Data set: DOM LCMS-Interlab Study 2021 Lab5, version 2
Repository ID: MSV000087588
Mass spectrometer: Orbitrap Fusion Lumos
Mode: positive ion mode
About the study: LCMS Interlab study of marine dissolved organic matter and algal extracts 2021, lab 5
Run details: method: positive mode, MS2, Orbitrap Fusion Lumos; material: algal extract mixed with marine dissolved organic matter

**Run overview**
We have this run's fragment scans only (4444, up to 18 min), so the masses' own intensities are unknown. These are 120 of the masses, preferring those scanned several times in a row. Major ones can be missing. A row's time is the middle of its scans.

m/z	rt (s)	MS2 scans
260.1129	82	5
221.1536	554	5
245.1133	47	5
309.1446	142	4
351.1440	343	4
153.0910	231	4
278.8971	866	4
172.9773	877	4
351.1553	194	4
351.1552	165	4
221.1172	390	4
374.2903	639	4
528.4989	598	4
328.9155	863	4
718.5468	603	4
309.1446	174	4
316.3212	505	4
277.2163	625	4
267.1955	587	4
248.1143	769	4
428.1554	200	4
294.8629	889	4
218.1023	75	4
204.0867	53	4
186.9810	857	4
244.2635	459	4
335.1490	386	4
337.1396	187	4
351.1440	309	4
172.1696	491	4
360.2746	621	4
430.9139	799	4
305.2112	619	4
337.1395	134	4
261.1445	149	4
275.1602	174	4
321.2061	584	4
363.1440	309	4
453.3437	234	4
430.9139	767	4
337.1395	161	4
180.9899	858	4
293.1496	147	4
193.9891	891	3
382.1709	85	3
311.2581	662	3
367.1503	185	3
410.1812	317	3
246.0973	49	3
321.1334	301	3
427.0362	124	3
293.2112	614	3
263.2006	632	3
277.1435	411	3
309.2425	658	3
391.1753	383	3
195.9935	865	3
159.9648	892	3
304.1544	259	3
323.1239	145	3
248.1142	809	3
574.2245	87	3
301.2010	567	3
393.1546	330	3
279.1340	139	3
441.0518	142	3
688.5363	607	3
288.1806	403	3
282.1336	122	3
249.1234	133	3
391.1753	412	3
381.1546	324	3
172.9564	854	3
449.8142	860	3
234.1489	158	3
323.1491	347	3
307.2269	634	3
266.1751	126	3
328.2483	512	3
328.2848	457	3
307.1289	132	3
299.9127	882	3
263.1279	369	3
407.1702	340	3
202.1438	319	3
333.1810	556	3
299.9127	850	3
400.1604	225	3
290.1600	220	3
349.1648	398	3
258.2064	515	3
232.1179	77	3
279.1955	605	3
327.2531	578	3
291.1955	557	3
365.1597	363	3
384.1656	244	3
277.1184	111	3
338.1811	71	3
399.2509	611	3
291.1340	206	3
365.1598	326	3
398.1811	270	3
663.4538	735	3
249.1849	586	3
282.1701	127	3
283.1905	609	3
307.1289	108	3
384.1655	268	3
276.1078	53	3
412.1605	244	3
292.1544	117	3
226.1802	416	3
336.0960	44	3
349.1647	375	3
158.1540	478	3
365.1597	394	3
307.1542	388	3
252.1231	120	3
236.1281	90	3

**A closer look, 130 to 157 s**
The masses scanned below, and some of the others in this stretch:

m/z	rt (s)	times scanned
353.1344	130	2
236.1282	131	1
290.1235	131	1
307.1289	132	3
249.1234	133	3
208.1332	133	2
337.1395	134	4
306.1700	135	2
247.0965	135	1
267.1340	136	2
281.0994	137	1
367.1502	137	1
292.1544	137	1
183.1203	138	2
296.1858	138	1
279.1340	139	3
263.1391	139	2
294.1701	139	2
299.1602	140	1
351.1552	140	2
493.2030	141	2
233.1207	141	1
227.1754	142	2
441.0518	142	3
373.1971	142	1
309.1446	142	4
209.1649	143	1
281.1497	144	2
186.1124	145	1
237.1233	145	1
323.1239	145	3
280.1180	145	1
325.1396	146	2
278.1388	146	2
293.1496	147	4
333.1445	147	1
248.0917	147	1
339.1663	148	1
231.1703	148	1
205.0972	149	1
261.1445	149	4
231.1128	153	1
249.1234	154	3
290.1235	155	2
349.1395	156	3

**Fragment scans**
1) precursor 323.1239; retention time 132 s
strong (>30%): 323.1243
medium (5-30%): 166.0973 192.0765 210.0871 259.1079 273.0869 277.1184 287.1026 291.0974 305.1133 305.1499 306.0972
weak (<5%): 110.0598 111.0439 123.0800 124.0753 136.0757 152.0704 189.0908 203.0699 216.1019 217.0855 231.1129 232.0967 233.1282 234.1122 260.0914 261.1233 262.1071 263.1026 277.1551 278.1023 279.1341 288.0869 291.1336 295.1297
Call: Precursor loses NH3 to 306.0972, H2O to 305.1133, CH4O to 291.0974, CH2O2 to 277.1184. Assigned ions: 305.1133 C15H17N2O5+, 291.0974 C14H15N2O5+. Composition C15H19N2O6+; not identified further. (p = 0.99)

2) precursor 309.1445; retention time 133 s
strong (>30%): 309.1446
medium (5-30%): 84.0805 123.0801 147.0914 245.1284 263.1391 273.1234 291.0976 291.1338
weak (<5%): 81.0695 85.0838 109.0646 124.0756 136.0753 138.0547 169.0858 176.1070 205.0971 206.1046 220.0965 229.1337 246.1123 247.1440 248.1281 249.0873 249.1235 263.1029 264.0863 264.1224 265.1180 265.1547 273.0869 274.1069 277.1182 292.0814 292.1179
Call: Peaks explained: 291.1338 C15H19N2O4+, 273.1234 C15H17N2O3+, 263.1391 C14H19N2O3+, 245.1284 C14H17N2O2+, 123.0801 C8H11O+, 84.0805 C5H10N+. Composition C15H21N2O5+; not identified further. (p = 0.99)

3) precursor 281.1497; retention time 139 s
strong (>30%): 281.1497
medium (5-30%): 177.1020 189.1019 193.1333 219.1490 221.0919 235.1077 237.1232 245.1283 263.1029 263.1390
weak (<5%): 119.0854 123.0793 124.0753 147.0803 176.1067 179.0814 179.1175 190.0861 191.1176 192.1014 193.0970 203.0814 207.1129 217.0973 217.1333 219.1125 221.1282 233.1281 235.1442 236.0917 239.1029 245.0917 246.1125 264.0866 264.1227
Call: Assigned product ions: 263.1390 C14H19N2O3+, 245.1283 C14H17N2O2+, 221.0919 C11H13N2O3+, 177.1020 C10H13N2O+. Composition C14H21N2O4+; not identified further. (p = 0.95)

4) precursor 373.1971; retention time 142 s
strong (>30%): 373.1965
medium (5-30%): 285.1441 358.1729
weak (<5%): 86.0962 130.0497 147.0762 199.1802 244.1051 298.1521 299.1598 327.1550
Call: Fragment formulas: 327.1550 C15H23N2O6+, 299.1598 C14H23N2O5+, 285.1441 C13H21N2O5+, 147.0762 C5H11N2O3+, 130.0497 C5H8NO3+, 86.0962 C5H12N+. Ion C17H29N2O7+, likely [M+H]+ of C17H28N2O7; structure open. (p = 0.93)

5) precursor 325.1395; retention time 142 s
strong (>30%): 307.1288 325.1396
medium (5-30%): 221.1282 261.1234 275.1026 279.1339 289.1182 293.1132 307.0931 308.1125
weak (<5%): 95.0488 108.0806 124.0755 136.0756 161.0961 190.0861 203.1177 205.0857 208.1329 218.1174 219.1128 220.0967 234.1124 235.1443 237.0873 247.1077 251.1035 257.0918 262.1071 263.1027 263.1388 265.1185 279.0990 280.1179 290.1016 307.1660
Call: Peaks explained: 307.1288 C15H19N2O5+, 289.1182 C15H17N2O4+, 279.1339 C14H19N2O4+, 221.1282 C12H17N2O2+. Composition C15H21N2O6+; not identified further. (p = 0.99)

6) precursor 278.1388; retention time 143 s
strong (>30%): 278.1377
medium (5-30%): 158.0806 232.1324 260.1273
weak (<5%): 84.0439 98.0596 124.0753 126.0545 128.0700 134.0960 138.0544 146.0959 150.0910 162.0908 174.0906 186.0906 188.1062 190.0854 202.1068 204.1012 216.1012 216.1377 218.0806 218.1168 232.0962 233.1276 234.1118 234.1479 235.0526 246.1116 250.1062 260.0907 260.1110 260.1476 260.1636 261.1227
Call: Assigned ions: 260.1273 C15H18NO3+, 232.1324 C14H18NO2+, 232.0962 C13H14NO3+, 158.0806 C7H12NO3+. Composition C15H20NO4+; not identified further. (p = 1.00)

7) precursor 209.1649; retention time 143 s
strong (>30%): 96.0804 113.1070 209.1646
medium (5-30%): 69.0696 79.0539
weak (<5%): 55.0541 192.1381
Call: Assigned product ions: 192.1381 C12H18NO+, 113.1070 C6H13N2+, 96.0804 C6H10N+, 79.0539 C6H7+, 69.0696 C5H9+, 55.0541 C4H7+. Composition C12H21N2O+; not identified further. (p = 0.99)

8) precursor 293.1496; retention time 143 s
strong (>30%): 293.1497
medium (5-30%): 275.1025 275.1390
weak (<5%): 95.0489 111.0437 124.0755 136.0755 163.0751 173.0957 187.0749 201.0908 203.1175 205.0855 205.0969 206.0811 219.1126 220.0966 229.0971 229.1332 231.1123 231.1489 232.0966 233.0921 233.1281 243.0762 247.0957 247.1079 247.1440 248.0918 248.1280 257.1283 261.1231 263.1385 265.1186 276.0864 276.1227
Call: Assigned product ions: 275.1390 C15H19N2O3+, 257.1283 C15H17N2O2+, 247.1440 C14H19N2O2+, 247.1079 C13H15N2O3+, 233.0921 C12H13N2O3+, 231.1489 C14H19N2O+. Composition C15H21N2O4+; not identified further. (p = 1.00)

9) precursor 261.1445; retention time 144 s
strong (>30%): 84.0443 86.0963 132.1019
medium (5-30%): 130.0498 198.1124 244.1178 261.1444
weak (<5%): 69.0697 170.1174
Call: Neutral losses: C5H7NO3 (pyroglutamic acid) to 132.1019. Marker ions: 86.0963 leucine/isoleucine immonium. [M+H]+ of gamma-Glutamylleucine (C11H20N2O5); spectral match. CC(C)CC(NC(=O)CCC(N)C(=O)O)C(=O)O A positional isomer or stereoisomer could give the same spectrum.

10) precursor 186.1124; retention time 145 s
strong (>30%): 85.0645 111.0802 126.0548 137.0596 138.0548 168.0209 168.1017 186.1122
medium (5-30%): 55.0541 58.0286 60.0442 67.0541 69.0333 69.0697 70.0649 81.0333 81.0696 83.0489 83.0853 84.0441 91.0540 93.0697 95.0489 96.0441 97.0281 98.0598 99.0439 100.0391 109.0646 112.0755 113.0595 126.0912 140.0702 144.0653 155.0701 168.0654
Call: Assigned ions: 168.1017 C9H14NO2+, 111.0802 C7H11O+. Composition C9H16NO3+; not identified further. (p = 1.00)

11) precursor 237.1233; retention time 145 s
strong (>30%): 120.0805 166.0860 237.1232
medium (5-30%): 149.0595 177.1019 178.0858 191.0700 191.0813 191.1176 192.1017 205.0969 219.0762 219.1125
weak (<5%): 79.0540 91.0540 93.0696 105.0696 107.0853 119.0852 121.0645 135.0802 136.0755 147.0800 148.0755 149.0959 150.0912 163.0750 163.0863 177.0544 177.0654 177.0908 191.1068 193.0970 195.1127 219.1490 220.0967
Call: Assigned ions: 219.1125 C12H15N2O2+, 205.0969 C11H13N2O2+, 191.1176 C11H15N2O+, 177.1019 C10H13N2O+, 166.0860 C9H12NO2+, 120.0805 C8H10N+. Composition C12H17N2O3+; not identified further. (p = 1.00)

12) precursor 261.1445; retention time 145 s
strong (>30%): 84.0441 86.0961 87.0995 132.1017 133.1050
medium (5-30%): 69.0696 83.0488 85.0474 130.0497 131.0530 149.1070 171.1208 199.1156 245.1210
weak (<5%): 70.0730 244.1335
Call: Precursor loses C5H7NO3 to 132.1017. Fragments: 132.1017 C6H14NO2+, 86.0961 C5H12N+, 84.0441 C4H6NO+. [M+H]+ of C11H20N2O5; probably gamma-Glutamylleucine, CC(C)CC(NC(=O)CCC(N)C(=O)O)C(=O)O or a near isomer. (p = 0.79).
Chance of each structure for C11H20N2O5 [M+H]+: gamma-Glutamylleucine, CC(C)CC(NC(=O)CCC(N)C(=O)O)C(=O)O: 0.31; Glu-Leu, CC(C)CC(NC(=O)C(N)CCC(=O)O)C(=O)O: 0.04; gamma-Glu-Ile, CCC(C)C(NC(=O)CCC(N)C(=O)O)C(=O)O: 0.04; something else: 0.61

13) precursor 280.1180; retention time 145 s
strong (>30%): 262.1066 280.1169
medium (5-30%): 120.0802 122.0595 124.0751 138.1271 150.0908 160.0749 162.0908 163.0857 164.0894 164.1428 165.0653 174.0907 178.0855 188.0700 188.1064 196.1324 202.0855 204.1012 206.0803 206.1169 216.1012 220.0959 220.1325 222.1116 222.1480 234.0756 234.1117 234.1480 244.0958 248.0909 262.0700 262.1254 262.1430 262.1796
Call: Peaks explained: 262.1066 C14H16NO4+, 222.1116 C12H16NO3+. Composition C14H18NO5+; not identified further. (p = 1.00)

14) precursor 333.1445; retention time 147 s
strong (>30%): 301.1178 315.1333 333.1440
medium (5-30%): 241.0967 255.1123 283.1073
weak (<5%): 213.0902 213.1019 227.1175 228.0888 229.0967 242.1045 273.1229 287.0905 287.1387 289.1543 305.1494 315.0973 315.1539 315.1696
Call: Fragments: 315.1333 C17H19N2O4+, 301.1178 C16H17N2O4+, 283.1073 C16H15N2O3+. Ion C17H21N2O5+, likely [M+H]+ of C17H20N2O5; structure open. (p = 0.86)

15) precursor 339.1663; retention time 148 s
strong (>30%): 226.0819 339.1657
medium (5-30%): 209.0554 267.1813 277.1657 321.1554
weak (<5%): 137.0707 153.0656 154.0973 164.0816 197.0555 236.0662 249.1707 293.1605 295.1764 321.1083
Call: Peaks explained: 277.1657 C14H21N4O2+, 267.1813 C13H23N4O2+, 226.0819 C9H12N3O4+. Ion formula probably C15H23N4O5+. (p = 0.81)

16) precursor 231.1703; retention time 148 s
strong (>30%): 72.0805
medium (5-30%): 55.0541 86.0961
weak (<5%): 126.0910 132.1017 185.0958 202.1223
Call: Assigned product ions: 72.0805 C4H10N+, 55.0541 C4H7+. Ion C11H23N2O3+, likely [M+H]+ of C11H22N2O3; structure open. (p = 0.94).
Chance of each structure for C11H22N2O3 [M+H]+: Valylleucine, CC(C)CC(NC(=O)C(N)C(C)C)C(=O)O: 0.08; ValylIsoleucine, CCC(C)C(NC(=O)C(N)C(C)C)C(=O)O: 0.05; something else: 0.87

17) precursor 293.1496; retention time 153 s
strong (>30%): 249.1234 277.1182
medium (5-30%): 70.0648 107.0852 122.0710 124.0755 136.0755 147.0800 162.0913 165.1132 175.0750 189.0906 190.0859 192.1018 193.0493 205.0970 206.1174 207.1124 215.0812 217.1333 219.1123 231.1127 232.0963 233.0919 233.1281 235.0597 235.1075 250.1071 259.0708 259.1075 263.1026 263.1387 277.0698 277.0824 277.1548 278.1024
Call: Precursor loses CH2O to 263.1387, C2H4O2 to 233.1281. Ion formula probably C15H21N2O4+. This scan alone may not settle the call. (p = 0.77)

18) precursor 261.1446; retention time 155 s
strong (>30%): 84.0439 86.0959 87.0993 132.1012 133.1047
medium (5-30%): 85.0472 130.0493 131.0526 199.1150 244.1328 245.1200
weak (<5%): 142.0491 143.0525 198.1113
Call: Precursor loses C5H7NO3 to 132.1012. Fragment formulas: 198.1113 C10H16NO3+, 142.0491 C6H8NO3+, 132.1012 C6H14NO2+, 130.0493 C5H8NO3+, 86.0959 C5H12N+, 84.0439 C4H6NO+. [M+H]+ of C11H20N2O5; probably gamma-Glutamylleucine, CC(C)CC(NC(=O)CCC(N)C(=O)O)C(=O)O or a near isomer. (p = 0.80).
Chance of each structure for C11H20N2O5 [M+H]+: gamma-Glutamylleucine, CC(C)CC(NC(=O)CCC(N)C(=O)O)C(=O)O: 0.31; Glu-Leu, CC(C)CC(NC(=O)C(N)CCC(=O)O)C(=O)O: 0.04; gamma-Glu-Ile, CCC(C)C(NC(=O)CCC(N)C(=O)O)C(=O)O: 0.04; something else: 0.61

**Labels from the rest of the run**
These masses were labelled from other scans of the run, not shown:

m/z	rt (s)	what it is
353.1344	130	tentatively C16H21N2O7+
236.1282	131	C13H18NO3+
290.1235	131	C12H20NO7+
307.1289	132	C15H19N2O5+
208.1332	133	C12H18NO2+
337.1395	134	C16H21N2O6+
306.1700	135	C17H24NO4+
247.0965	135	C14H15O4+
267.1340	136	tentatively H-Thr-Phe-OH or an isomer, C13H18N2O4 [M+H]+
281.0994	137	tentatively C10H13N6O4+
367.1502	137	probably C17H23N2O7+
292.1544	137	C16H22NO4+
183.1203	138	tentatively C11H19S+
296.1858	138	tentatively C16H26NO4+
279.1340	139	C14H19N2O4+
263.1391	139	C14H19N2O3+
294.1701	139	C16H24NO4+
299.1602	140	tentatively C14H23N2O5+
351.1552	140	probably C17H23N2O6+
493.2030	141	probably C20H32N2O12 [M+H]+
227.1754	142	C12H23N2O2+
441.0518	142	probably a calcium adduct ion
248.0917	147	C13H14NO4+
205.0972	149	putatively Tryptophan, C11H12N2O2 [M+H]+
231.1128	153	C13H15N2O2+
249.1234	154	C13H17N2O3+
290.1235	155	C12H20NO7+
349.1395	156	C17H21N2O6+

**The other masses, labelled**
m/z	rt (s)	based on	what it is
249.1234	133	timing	probably [M+H-H2O]+ of the molecule that gives 267.1340 (tentatively H-Thr-Phe-OH or an isomer)
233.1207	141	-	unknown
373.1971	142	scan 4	probably C17H28N2O7 [M+H]+
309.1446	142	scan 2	C15H21N2O5+
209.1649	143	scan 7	C12H21N2O+
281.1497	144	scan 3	C14H21N2O4+
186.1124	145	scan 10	C9H16NO3+
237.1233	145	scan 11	C12H17N2O3+
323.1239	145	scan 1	C15H19N2O6+
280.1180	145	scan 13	C14H18NO5+
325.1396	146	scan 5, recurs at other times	C15H21N2O6+ (perhaps background, or a peak's tail)
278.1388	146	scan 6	C15H20NO4+
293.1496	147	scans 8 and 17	C15H21N2O4+
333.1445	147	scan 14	probably C17H20N2O5 [M+H]+
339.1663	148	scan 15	tentatively C15H23N4O5+
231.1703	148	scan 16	probably C11H22N2O3 [M+H]+
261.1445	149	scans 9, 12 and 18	putatively gamma-Glutamylleucine or an isomer, C11H20N2O5 [M+H]+

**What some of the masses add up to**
- At 136 s, 2 masses probably come from one molecule, tentatively H-Thr-Phe-OH or an isomer (C13H18N2O4): 267.1340 [M+H]+ and 249.1234 [M+H-H2O]+.